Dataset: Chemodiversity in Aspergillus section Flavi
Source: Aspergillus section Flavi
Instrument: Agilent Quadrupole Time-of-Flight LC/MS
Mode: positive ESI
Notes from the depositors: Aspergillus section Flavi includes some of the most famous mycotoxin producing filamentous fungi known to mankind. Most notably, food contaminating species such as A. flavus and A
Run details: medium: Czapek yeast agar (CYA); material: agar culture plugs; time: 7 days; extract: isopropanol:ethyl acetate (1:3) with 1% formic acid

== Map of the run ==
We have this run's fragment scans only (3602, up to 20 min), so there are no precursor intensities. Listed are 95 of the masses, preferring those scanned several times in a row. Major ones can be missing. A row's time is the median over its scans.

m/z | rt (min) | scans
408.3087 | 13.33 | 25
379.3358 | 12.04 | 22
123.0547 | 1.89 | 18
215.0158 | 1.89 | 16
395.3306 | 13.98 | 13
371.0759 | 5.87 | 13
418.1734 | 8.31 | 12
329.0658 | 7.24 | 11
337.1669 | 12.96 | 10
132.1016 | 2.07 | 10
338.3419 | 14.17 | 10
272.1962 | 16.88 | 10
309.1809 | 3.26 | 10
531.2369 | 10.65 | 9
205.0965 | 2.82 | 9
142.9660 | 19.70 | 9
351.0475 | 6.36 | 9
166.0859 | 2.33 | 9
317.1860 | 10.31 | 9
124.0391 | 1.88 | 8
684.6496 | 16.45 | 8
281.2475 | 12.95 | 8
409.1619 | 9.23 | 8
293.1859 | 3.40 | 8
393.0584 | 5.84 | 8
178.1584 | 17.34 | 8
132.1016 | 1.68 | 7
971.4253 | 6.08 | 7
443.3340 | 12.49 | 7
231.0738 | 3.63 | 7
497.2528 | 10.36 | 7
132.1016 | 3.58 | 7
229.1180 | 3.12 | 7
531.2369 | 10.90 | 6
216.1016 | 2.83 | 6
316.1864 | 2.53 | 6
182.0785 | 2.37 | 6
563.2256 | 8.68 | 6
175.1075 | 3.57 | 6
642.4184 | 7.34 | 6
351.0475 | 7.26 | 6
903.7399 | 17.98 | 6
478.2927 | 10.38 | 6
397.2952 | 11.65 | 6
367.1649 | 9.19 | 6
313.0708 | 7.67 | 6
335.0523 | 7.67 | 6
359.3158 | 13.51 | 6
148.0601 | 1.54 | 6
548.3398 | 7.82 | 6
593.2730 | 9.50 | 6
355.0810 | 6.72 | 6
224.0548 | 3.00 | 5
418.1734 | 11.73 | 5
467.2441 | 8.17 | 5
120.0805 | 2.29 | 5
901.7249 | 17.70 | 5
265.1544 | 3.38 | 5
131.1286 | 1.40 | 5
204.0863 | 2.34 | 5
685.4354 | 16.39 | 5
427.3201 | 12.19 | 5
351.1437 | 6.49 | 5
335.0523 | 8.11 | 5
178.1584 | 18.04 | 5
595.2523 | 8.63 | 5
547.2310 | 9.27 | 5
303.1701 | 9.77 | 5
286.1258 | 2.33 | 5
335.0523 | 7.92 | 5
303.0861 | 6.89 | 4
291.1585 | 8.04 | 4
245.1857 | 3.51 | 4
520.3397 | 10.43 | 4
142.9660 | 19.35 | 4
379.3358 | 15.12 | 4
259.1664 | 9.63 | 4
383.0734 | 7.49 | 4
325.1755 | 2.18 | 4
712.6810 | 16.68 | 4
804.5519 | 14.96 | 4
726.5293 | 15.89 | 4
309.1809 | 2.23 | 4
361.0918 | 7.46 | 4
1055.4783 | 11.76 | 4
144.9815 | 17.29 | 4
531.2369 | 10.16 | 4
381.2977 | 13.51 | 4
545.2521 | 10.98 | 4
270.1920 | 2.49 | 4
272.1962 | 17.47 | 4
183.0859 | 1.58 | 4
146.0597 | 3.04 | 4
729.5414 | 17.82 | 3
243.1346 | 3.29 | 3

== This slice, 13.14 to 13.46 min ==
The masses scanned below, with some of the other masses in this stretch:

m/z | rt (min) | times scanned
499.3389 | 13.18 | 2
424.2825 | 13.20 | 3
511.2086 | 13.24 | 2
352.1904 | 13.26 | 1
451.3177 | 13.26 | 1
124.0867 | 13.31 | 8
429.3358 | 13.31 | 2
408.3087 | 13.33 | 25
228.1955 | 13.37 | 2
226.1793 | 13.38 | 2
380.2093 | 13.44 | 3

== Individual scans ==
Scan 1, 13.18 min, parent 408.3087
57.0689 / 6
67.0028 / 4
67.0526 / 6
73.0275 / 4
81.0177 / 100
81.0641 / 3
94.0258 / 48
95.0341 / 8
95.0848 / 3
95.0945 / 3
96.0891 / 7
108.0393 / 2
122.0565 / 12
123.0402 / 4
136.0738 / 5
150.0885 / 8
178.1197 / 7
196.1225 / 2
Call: Tentative formulas, best first: C24H42NO4+ 0.41. By mass alone: 57.0689 C4H9+.

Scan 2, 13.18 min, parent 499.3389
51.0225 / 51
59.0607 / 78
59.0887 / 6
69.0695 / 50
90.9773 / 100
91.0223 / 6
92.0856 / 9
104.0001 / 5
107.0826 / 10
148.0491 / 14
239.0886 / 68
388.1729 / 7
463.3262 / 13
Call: Tentative composition C31H47O5+. A better scan would help confirm this. Much of the strong signal is not assigned to this ion.

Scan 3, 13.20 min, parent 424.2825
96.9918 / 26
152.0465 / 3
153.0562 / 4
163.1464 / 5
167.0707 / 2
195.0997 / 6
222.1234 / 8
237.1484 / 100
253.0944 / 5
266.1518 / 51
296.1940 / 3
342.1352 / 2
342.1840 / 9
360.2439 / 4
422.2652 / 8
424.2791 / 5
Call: Tentative formulas, best first: C20H43NO6P+ 0.39.

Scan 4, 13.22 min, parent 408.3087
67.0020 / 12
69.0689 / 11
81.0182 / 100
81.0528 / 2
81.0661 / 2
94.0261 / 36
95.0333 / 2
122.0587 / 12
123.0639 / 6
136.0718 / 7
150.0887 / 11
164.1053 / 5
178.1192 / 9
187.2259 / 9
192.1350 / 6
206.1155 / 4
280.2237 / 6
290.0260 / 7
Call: Tentative formulas, best first: C24H42NO4+ 0.31. By mass alone: 69.0689 C5H9+.

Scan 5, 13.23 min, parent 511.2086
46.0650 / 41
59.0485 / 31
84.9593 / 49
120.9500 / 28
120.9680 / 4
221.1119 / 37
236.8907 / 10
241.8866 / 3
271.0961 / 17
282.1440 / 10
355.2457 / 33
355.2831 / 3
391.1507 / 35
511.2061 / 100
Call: By mass alone: 59.0485 C3H7O+, 46.0650 C2H8N+.

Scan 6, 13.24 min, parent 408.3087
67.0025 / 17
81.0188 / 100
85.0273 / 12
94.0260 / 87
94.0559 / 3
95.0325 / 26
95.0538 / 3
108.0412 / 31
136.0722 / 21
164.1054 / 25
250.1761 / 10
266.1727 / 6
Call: Tentative formulas, best first: C24H42NO4+ 0.30. By mass alone: 85.0273 C4H5O2+.

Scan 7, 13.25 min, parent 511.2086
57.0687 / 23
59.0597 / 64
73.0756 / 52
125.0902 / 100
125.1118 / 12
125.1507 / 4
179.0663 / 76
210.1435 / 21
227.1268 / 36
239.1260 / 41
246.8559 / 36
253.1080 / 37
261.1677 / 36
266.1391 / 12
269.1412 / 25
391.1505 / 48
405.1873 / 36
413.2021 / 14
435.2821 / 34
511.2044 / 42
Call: By mass alone: 73.0756 C3H9N2+, 59.0597 C2H7N2+.

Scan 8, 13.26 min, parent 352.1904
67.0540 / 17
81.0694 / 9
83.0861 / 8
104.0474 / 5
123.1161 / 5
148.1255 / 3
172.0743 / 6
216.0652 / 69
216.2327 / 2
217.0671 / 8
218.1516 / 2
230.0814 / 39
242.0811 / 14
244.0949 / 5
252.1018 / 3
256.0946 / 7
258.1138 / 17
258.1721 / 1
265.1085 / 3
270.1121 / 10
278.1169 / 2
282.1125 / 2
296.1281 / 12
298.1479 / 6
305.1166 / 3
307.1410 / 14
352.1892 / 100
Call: The ion is C22H26NO3+. (p = 0.90).
Annotated peaks: 352.1892: C22H26NO3+ (precursor); 296.1281: C18H18NO3+; 270.1121: C16H16NO3+; 242.0811: C14H12NO3+; 230.0814: C13H12NO3+; 216.0652: C12H10NO3+; 172.0743: C11H10NO+; 123.1161: C9H15+; 83.0861: C6H11+; 81.0694: C6H9+; 67.0540: C5H7+

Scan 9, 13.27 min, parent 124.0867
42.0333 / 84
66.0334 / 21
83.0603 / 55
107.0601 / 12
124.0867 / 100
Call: The ion is C6H10N3+. (p = 1.00).
Annotated peaks: 124.0867: C6H10N3+ (precursor); 107.0601: C6H7N2+; 83.0603: C4H7N2+; 66.0334: C4H4N+; 42.0333: C2H4N+

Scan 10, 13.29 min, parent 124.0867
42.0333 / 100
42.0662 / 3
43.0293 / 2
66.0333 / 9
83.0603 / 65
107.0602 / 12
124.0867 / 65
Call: The ion is C6H10N3+. (p = 1.00).
Annotated peaks: 124.0867: C6H10N3+ (precursor); 107.0602: C6H7N2+; 83.0603: C4H7N2+; 66.0333: C4H4N+; 42.0333: C2H4N+

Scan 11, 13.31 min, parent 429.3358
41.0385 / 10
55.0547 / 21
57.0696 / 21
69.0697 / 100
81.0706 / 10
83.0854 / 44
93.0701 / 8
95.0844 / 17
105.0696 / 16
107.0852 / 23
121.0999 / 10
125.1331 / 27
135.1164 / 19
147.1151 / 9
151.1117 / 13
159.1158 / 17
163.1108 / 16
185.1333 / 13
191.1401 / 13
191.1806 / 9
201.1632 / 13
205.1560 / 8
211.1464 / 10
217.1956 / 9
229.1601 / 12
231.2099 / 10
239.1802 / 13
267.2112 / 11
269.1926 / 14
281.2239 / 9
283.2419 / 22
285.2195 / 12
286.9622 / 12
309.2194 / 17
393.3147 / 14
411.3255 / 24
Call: The ion is C28H45O3+. (p = 1.00).
Annotated peaks: 411.3255: C28H43O2+; 393.3147: C28H41O+; 285.2195: C20H29O+; 283.2419: C21H31+; 267.2112: C20H27+; 231.2099: C17H27+; 217.1956: C16H25+; 201.1632: C15H21+; 163.1108: C11H15O+; 159.1158: C12H15+; 151.1117: C10H15O+; 135.1164: C10H15+; 125.1331: C9H17+; 107.0852: C8H11+; 105.0696: C8H9+; 95.0844: C7H11+; 93.0701: C7H9+; 83.0854: C6H11+; 81.0706: C6H9+; 69.0697: C5H9+; 57.0696: C4H9+; 55.0547: C4H7+; 41.0385: C3H5+

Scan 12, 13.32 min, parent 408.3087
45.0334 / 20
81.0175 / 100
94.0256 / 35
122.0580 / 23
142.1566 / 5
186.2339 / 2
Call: Tentative formulas, best first: C24H42NO4+ 0.24. By mass alone: 45.0334 C2H5O+.

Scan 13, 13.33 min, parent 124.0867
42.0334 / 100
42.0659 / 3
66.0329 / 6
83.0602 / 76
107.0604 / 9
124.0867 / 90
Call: The ion is C6H10N3+. (p = 1.00).
Annotated peaks: 124.0867: C6H10N3+ (precursor); 107.0604: C6H7N2+; 83.0602: C4H7N2+; 66.0329: C4H4N+; 42.0334: C2H4N+

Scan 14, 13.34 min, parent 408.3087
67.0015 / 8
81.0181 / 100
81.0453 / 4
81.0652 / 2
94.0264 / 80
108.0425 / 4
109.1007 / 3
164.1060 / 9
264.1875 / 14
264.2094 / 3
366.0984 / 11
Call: Tentative formulas, best first: C24H42NO4+ 0.33.

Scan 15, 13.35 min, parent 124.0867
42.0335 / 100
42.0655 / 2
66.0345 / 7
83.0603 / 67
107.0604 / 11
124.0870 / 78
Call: The ion is C6H10N3+. (p = 1.00).
Annotated peaks: 124.0870: C6H10N3+ (precursor); 107.0604: C6H7N2+; 83.0603: C4H7N2+; 66.0345: C4H4N+; 42.0335: C2H4N+

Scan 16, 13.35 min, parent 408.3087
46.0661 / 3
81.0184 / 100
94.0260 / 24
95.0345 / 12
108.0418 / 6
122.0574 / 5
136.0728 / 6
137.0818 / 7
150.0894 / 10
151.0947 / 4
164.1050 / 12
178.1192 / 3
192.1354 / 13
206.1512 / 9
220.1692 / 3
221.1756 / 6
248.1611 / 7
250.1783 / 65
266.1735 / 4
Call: Tentative formulas, best first: C24H42NO4+ 0.18. By mass alone: 137.0818 C6H9N4+, 95.0345 C3H3N4+.

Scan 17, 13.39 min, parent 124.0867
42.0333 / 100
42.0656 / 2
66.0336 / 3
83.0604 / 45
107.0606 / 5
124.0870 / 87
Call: The ion is C6H10N3+. (p = 1.00).
Annotated peaks: 124.0870: C6H10N3+ (precursor); 107.0606: C6H7N2+; 83.0604: C4H7N2+; 42.0333: C2H4N+

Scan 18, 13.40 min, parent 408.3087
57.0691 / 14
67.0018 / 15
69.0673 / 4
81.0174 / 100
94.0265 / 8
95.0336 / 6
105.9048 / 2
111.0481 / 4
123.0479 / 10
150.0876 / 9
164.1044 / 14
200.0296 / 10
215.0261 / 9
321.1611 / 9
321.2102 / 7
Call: Tentative formulas, best first: C24H42NO4+ 0.29. By mass alone: 57.0691 C4H9+.

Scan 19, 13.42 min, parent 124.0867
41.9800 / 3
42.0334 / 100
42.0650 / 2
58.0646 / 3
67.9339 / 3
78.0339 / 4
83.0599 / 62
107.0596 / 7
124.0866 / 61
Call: The ion is C6H10N3+. (p = 1.00).
Annotated peaks: 124.0866: C6H10N3+ (precursor); 107.0596: C6H7N2+; 83.0599: C4H7N2+; 42.0334: C2H4N+

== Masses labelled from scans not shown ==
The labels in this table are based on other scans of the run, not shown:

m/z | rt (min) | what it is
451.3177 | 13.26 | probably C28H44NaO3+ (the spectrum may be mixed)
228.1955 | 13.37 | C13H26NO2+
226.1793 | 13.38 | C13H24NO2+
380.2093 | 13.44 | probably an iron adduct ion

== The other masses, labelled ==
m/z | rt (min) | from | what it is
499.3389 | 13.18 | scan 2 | tentatively C31H47O5+ (the spectrum may be mixed)
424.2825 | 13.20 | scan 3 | no label
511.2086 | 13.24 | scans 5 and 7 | no label
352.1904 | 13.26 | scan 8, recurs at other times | C22H26NO3+ (perhaps background, or a peak's tail)
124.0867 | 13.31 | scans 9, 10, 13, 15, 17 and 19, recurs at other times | C6H10N3+ (perhaps background, or a peak's tail)
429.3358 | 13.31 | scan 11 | C28H45O3+
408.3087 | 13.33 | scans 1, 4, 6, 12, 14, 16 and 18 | no label